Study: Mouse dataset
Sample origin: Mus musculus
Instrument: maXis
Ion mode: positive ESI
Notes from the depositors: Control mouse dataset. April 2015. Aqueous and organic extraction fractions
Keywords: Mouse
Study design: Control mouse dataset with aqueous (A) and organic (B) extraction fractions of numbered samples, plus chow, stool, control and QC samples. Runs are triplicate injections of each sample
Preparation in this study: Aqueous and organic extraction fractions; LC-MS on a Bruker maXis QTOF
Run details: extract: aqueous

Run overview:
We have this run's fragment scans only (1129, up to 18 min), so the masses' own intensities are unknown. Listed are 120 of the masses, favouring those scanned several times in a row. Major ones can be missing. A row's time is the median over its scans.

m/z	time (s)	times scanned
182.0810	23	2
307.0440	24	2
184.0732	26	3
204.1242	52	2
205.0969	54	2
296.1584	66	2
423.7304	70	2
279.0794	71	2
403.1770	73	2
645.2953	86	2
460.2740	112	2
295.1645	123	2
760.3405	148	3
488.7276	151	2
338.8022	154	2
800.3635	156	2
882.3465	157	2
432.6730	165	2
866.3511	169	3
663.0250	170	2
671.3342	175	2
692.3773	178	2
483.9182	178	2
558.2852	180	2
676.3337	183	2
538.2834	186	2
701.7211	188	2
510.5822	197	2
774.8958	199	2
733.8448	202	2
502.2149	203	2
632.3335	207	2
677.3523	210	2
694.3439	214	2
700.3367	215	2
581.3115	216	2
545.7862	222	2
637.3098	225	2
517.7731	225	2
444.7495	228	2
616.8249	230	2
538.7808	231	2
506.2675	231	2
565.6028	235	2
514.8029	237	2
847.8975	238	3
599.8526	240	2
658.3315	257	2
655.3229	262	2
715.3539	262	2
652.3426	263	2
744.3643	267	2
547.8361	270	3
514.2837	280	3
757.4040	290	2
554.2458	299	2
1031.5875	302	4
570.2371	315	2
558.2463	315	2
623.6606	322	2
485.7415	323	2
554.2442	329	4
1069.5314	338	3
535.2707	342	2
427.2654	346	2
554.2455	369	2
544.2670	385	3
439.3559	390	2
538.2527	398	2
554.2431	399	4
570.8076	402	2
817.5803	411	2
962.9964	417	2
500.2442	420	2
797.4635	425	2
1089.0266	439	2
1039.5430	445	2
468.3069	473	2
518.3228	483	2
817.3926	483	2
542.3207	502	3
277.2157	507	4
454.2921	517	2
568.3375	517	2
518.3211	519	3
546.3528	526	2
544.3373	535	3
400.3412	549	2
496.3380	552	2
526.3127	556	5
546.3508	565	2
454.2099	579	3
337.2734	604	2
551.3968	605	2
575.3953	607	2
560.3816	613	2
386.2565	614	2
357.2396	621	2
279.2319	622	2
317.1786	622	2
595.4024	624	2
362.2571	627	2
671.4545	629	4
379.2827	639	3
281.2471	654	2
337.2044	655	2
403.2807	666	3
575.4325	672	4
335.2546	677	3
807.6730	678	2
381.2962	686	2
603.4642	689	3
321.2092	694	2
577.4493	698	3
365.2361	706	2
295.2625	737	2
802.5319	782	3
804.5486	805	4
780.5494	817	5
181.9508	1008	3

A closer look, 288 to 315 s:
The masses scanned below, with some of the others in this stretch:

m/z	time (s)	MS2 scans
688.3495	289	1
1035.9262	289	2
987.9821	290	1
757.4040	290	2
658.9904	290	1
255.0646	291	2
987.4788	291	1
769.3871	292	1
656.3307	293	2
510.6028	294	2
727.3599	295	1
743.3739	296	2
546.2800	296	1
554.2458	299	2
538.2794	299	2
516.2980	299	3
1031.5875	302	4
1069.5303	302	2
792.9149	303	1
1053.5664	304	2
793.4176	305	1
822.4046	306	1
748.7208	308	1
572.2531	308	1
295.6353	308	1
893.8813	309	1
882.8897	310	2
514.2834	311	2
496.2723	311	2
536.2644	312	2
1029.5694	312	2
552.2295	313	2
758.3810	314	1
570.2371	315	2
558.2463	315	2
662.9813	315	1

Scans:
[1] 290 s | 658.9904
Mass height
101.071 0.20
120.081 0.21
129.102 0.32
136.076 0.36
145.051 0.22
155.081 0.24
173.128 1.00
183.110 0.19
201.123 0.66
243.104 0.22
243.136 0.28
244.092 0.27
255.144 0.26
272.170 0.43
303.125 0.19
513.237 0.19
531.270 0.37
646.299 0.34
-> Low-mass fragments fit 120.081 C8H10N+, 101.071 C4H9N2O+. Commonly read as 120.081 (phenylalanine immonium), though other structures fit. No formula scored well. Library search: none.

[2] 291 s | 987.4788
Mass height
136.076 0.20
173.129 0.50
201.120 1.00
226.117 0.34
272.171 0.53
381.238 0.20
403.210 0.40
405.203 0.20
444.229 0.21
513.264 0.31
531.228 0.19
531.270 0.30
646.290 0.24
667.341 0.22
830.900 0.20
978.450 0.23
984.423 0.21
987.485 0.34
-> Low-mass fragments fit 136.076 C8H10NO+. Commonly read as 136.076 (tyrosine immonium), though other structures fit. No formula scored well. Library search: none.

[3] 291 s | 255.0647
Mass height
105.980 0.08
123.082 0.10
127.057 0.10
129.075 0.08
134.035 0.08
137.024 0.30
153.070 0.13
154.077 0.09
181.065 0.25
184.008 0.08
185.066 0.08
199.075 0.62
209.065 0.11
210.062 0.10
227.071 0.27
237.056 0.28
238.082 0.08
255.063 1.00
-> Ion formula C15H11O4+; adduct and structure open. Confidence 0.99.
Candidates for C15H10O4 [M+H]+, with the chance of each:
- Hispidol, O=C1C(=Cc2ccc(O)cc2)Oc2cc(O)ccc21 (11%)
- O=C1C(=Cc2ccc(O)cc2)Oc2cccc(O)c21 (4%)
- none of these (85%)
Fragment ions:
- m/z 134.035 C8H6O2+•
- m/z 137.024 C7H5O3+
- m/z 153.070 C12H9+
- m/z 154.077 C12H10+•
- m/z 181.065 C13H9O+ (loss of C2H2O3)
- m/z 199.075 C13H11O2+ (loss of C2O2)
- m/z 227.071 C14H11O3+ (loss of CO)
- m/z 237.056 C15H9O3+ (loss of H2O)
- m/z 255.063 C15H11O4+ precursor

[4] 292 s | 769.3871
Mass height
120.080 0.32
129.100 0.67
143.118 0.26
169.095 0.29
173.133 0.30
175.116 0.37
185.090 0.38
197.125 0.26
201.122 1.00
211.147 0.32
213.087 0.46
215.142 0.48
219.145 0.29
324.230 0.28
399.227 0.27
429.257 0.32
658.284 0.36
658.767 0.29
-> Low-mass fragments fit 173.133 C13H17+, 143.118 C7H15N2O+, 120.080 C8H10N+. Commonly read as 120.080 (phenylalanine immonium), though other structures fit. No formula scored well. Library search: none.

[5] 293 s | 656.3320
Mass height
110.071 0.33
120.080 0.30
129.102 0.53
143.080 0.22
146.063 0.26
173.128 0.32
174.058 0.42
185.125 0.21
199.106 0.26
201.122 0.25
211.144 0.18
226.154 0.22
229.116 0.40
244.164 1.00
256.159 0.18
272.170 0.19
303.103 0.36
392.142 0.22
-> Low-mass fragments fit 120.080 C8H10N+. Commonly read as 120.080 (phenylalanine immonium), though other structures fit. No formula scored well. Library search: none.

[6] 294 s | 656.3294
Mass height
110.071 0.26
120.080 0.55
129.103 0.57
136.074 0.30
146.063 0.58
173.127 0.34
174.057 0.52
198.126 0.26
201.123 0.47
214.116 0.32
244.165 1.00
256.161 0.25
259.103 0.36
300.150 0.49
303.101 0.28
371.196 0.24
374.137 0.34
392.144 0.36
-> Low-mass fragments fit 120.080 C8H10N+. Commonly read as 120.080 (phenylalanine immonium), though other structures fit. No formula scored well. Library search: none.

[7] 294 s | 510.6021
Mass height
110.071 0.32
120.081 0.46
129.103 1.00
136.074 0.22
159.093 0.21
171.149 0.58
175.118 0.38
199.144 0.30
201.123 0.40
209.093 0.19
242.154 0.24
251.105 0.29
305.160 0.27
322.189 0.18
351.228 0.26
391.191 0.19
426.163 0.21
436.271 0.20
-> Low-mass fragments fit 120.081 C8H10N+. Commonly read as 120.081 (phenylalanine immonium), though other structures fit. No formula scored well. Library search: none.

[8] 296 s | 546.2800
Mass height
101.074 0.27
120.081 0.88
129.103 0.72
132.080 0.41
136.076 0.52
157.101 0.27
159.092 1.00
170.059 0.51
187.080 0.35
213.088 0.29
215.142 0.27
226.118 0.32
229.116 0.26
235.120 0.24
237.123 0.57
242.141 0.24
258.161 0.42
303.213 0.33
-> Low-mass fragments fit 157.101 C12H13+, 120.081 C8H10N+. Commonly read as 120.081 (phenylalanine immonium), though other structures fit. No formula scored well. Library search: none.

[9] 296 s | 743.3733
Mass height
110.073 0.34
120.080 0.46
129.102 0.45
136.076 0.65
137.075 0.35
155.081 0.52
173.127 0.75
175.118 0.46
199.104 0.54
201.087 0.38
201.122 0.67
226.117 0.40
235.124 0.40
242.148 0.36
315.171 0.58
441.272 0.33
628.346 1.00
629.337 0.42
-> Formula only (level 4): C39H45F3N10O2, [M+H]+.
Fragment ions:
- m/z 120.080 C8H10N+
- m/z 137.075 C9H10F+
- m/z 155.081 C7H11N2O2+
- m/z 175.118 C6H15N4O2+

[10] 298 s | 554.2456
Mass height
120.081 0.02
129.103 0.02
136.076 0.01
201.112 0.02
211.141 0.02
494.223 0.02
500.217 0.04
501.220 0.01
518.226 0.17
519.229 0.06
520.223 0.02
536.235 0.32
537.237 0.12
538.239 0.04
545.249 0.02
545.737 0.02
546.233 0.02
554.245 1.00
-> Mass differences fit H2O to 536.235, 2 H2O to 518.226, 3 H2O to 500.217. Low-mass fragments fit 120.081 C8H10N+. No formula scored well. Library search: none.

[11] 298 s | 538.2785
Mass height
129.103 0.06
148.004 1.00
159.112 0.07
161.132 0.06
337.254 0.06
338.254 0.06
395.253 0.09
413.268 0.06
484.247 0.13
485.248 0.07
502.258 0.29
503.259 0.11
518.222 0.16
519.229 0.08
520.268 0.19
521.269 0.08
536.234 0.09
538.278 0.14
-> Ion formula C26H45NNaO7S+; adduct and structure open. Confidence 1.00. Class: Steroids and steroid derivatives.
Fragment ions:
- m/z 148.004 C2H7NNaO3S+
- m/z 161.132 C12H17+
- m/z 338.254 C16H36NO6+
- m/z 520.268 C26H43NNaO6S+ (loss of H2O)
- m/z 538.278 C26H45NNaO7S+ precursor

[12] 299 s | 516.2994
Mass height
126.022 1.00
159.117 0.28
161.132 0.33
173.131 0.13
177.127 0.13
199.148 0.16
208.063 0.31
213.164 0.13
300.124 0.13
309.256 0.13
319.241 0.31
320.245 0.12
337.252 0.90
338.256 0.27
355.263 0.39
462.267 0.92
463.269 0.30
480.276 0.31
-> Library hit: taurohyocholic acid; C26H45NO7S; [M+H]+; CC(CCC(=O)NCCS(=O)(=O)O)C1CCC2C3C(O)C(O)C4CC(O)CCC4(C)C3CCC12C. Class: Lipids and lipid-like molecules / Steroids and steroid derivatives.
Fragment ions:
- m/z 126.022 C2H8NO3S+
- m/z 159.117 C12H15+
- m/z 161.132 C12H17+
- m/z 173.131 C13H17+
- m/z 177.127 C12H17O+
- m/z 199.148 C15H19+
- m/z 208.063 C7H14NO4S+ (*C(C)CCC(=O)NCCS(=O)(=O)O)
- m/z 213.164 C16H21+
- m/z 309.256 C23H33+
- m/z 319.241 C24H31+
- m/z 337.252 C24H33O+
- m/z 355.263 C24H35O2+
- m/z 462.267 C26H40NO4S+ (loss of 3 H2O)
- m/z 480.276 C26H42NO5S+ (loss of 2 H2O)

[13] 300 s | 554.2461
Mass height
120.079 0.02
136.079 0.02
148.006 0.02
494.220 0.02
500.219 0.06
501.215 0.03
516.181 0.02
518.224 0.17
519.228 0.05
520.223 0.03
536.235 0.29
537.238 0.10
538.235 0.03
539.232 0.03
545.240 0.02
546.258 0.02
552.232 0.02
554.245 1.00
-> Mass differences fit H2O to 536.235, 2 H2O to 518.224. No formula scored well. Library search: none.

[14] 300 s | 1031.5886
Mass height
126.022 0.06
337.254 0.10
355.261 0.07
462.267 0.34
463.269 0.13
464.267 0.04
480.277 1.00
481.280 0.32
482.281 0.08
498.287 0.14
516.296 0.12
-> Elutes with scan 12, and together they fit one molecule, C26H45NO7S, as [M+H]+ there and [2M+H]+ here. So this ion is probably C52H91N2O14S2+.
Fragment ions:
- m/z 126.022 C2H8NO3S+
- m/z 355.261 C24H35O2+

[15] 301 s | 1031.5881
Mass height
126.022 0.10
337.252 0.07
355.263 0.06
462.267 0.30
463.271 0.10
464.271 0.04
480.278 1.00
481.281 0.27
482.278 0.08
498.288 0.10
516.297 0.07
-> Comes out with scan 12, and the two masses fit one molecule, C26H45NO7S, as [M+H]+ there and [2M+H]+ here. The ion is then C52H91N2O14S2+.
Fragment ions:
- m/z 126.022 C2H8NO3S+

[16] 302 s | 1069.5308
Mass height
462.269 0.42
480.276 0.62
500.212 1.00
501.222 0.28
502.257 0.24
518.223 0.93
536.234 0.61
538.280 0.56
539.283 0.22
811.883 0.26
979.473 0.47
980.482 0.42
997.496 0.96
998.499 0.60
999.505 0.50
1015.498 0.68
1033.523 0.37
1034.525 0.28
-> Mass differences fit 3 H2O to 1015.498. No formula scored well. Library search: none.

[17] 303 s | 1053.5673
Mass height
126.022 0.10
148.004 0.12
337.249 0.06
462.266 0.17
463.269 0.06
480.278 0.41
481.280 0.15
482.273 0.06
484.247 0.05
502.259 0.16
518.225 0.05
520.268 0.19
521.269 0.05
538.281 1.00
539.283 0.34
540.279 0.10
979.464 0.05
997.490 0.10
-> Comes out with scan 12, and the two masses fit one molecule, C26H45NO7S, as [M+H]+ there and [2M+Na]+ here. So this ion is probably C52H90N2NaO14S2+.

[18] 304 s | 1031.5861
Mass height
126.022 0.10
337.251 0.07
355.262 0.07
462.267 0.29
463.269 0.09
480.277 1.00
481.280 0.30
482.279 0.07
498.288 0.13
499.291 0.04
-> Appears at about the same time as scan 12, and the two masses fit one molecule, C26H45NO7S, as [M+H]+ there and [2M+H]+ here. The ion is then C52H91N2O14S2+.
Fragment ions:
- m/z 126.022 C2H8NO3S+
- m/z 355.262 C24H35O2+

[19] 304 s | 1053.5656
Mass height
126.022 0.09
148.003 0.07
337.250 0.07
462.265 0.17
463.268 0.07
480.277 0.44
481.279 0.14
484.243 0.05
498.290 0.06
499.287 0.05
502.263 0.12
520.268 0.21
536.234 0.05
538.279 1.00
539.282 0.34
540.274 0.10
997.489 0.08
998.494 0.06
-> Appears at about the same time as scan 12, and together they fit one molecule, C26H45NO7S, as [M+H]+ there and [2M+Na]+ here. The ion is then C52H90N2NaO14S2+.

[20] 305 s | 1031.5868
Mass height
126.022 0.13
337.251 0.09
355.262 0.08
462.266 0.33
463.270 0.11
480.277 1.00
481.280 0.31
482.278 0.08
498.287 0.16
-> Appears at about the same time as scan 12, and together they fit one molecule, C26H45NO7S, as [M+H]+ there and [2M+H]+ here. That would make the ion C52H91N2O14S2+.
Fragment ions:
- m/z 126.022 C2H8NO3S+
- m/z 355.262 C24H35O2+

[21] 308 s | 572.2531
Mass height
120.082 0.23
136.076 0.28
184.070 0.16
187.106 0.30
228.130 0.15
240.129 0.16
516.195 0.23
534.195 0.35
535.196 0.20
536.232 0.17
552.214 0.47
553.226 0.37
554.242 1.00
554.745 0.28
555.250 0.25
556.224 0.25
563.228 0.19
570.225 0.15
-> Mass differences fit H2O to 554.242, 2 H2O to 536.232. Low-mass fragments fit 120.082 C8H10N+. Commonly read as 120.082 (phenylalanine immonium), though other structures fit. No formula scored well. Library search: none.

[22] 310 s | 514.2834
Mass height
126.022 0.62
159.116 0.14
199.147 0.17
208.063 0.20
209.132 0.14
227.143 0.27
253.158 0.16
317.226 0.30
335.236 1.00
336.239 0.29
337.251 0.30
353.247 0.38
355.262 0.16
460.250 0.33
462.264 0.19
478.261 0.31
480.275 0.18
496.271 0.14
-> Ion formula C26H44NO7S+; adduct and structure open. Confidence 1.00. Class: Steroids and steroid derivatives.
Fragment ions:
- m/z 126.022 C2H8NO3S+
- m/z 159.116 C12H15+
- m/z 199.147 C15H19+
- m/z 208.063 C7H14NO4S+
- m/z 209.132 C16H17+
- m/z 227.143 C16H19O+
- m/z 253.158 C18H21O+
- m/z 317.226 C24H29+
- m/z 335.236 C24H31O+
- m/z 337.251 C24H33O+
- m/z 353.247 C24H33O2+
- m/z 355.262 C24H35O2+
- m/z 460.250 C26H38NO4S+ (loss of 3 H2O)
- m/z 478.261 C26H40NO5S+ (loss of 2 H2O)
- m/z 496.271 C26H42NO6S+ (loss of H2O)

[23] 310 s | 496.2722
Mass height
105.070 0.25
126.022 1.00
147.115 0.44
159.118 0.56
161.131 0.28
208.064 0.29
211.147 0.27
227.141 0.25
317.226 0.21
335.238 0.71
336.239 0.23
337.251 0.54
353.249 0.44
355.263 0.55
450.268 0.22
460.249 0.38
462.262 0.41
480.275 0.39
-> Ion formula C26H42NO6S+; adduct and structure open. Confidence 0.96.
Fragment ions:
- m/z 105.070 C8H9+
- m/z 126.022 C2H8NO3S+
- m/z 208.064 C7H14NO4S+
- m/z 211.147 C16H19+
- m/z 317.226 C24H29+
- m/z 337.251 C24H33O+
- m/z 355.263 C24H35O2+
- m/z 450.268 C25H40NO4S+ (loss of CH2O2)
- m/z 460.249 C26H38NO4S+ (loss of 2 H2O)

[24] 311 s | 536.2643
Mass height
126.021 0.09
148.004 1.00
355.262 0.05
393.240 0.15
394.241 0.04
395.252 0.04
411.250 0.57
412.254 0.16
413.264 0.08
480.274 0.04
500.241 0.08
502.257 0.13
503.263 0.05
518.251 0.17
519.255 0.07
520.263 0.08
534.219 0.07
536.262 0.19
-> Tentatively CC(CCC(=O)NCCS(=O)(=O)O)C1CCC2C3C(O)CC4CC(O)CCC4(C)C3CC(=O)C12C or a related isomer (C26H43NO7S, [M+Na]+). Confidence 0.60.
Fragment ions:
- m/z 126.021 C2H8NO3S+
- m/z 395.252 C24H36NaO3+
- m/z 413.264 C24H38NaO4+
- m/z 518.251 C26H41NNaO6S+ (loss of H2O)
- m/z 536.262 C26H43NNaO7S+ precursor

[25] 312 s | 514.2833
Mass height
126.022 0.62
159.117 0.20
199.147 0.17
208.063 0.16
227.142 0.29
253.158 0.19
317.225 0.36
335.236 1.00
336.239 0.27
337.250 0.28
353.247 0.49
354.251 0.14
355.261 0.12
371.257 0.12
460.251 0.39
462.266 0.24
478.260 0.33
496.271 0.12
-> Appears at about the same time as scan 24, and the two masses fit one molecule, C26H43NO7S, as [M+Na]+ there and [M+H]+ here. The ion is then C26H44NO7S+.
Fragment ions:
- m/z 126.022 C2H8NO3S+
- m/z 159.117 C12H15+
- m/z 199.147 C15H19+
- m/z 208.063 C7H14NO4S+
- m/z 227.142 C16H19O+
- m/z 253.158 C18H21O+
- m/z 317.225 C24H29+
- m/z 335.236 C24H31O+
- m/z 337.250 C24H33O+
- m/z 353.247 C24H33O2+
- m/z 355.261 C24H35O2+
- m/z 371.257 C24H35O3+
- m/z 460.251 C26H38NO4S+ (loss of 3 H2O)
- m/z 478.260 C26H40NO5S+ (loss of 2 H2O)
- m/z 496.271 C26H42NO6S+ (loss of H2O)

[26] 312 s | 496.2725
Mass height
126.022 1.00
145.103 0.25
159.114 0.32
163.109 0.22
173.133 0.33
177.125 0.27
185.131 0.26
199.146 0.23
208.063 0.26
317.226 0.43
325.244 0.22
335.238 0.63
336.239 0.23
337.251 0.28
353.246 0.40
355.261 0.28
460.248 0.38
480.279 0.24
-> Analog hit: taurohyocholic acid | CC(CCC(=O)NCCS(=O)(=O)O)C1CCC2C3C(O)C(O)C4CC(O)CCC4(C)C3CCC12C | [M+H-H2O]+ | delta -2.0157 | -H2. Ion formula C26H42NO6S+. The formula is firmer than the structure.
Fragment ions:
- m/z 126.022 C2H8NO3S+
- m/z 173.133 C13H17+
- m/z 185.131 C14H17+
- m/z 199.146 C15H19+
- m/z 208.063 C7H14NO4S+
- m/z 317.226 C24H29+
- m/z 337.251 C24H33O+
- m/z 353.246 C24H33O2+
- m/z 355.261 C24H35O2+
- m/z 460.248 C26H38NO4S+ (loss of 2 H2O)

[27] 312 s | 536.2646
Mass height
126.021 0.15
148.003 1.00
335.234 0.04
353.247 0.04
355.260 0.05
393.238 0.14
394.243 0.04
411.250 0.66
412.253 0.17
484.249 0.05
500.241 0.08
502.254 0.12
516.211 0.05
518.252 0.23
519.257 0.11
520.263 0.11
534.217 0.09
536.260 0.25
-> Tentatively CC(CCC(=O)NCCS(=O)(=O)O)C1CCC2C3C(O)CC4CC(O)CCC4(C)C3CC(=O)C12C or a related isomer (C26H43NO7S, [M+Na]+). Confidence 0.60. Class: Steroids and steroid derivatives.
Fragment ions:
- m/z 126.021 C2H8NO3S+
- m/z 335.234 C22H32NaO+
- m/z 411.250 C24H36NaO4+
- m/z 518.252 C26H41NNaO6S+ (loss of H2O)
- m/z 536.260 C26H43NNaO7S+ precursor

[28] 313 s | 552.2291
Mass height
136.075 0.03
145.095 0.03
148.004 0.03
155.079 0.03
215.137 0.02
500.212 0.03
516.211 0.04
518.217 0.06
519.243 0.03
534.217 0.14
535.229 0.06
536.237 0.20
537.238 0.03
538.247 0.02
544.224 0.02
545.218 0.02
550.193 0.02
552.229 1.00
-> Mass differences fit H2O to 534.217, 2 H2O to 516.211. No formula scored well. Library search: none.

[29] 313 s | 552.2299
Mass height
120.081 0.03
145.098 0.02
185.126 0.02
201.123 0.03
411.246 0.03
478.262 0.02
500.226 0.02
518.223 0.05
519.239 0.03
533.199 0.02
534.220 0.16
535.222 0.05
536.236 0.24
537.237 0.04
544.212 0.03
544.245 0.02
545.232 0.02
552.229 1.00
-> Mass differences fit H2O to 534.220. Low-mass fragments fit 120.081 C8H10N+. No formula scored well. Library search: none.

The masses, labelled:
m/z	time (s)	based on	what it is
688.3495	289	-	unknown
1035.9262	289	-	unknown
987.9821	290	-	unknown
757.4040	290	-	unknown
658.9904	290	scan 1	unknown
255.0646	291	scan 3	C15H11O4+
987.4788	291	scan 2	unknown
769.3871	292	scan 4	unknown
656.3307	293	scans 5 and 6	unknown
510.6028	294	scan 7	unknown
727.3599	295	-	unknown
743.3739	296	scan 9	probably C39H45F3N10O2 [M+H]+
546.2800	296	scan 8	unknown
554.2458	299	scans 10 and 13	unknown
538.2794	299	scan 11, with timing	probably [M+Na]+ of the molecule that gives 516.2980 (putatively taurohyocholic acid)
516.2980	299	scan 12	putatively taurohyocholic acid, C26H45NO7S [M+H]+
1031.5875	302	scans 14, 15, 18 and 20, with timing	probably [2M+H]+ of the molecule that gives 516.2980 (putatively taurohyocholic acid)
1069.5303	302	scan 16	unknown
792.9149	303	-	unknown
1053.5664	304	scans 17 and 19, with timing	probably [2M+Na]+ of the molecule that gives 516.2980 (putatively taurohyocholic acid)
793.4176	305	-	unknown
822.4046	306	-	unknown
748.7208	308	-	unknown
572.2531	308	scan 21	unknown
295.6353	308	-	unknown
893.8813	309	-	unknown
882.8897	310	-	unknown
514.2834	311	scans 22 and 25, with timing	probably [M+H]+ of the molecule that gives 536.2644 (C26H43NO7S)
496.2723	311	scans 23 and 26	C26H42NO6S+
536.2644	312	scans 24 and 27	tentatively CC(CCC(=O)NCCS(=O)(=O)O)C1CCC2C3C(O)CC4CC(O)CCC4(C)C3CC(=O)C12C or an isomer, C26H43NO7S [M+Na]+
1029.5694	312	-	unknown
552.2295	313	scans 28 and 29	unknown
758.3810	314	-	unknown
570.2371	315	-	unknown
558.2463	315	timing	probably [M+2Na-H]+ of the molecule that gives 536.2644 (C26H43NO7S)
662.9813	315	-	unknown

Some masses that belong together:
- At 299 s, 4 masses probably come from one molecule, putatively taurohyocholic acid (C26H45NO7S): 516.2980 [M+H]+, 538.2794 [M+Na]+, 1031.5875 [2M+H]+ and 1053.5664 [2M+Na]+.
- At 312 s, 3 masses probably come from one molecule, tentatively CC(CCC(=O)NCCS(=O)(=O)O)C1CCC2C3C(O)CC4CC(O)CCC4(C)C3CC(=O)C12C or an isomer (C26H43NO7S): 536.2644 [M+Na]+, 514.2834 [M+H]+ and 558.2463 [M+2Na-H]+.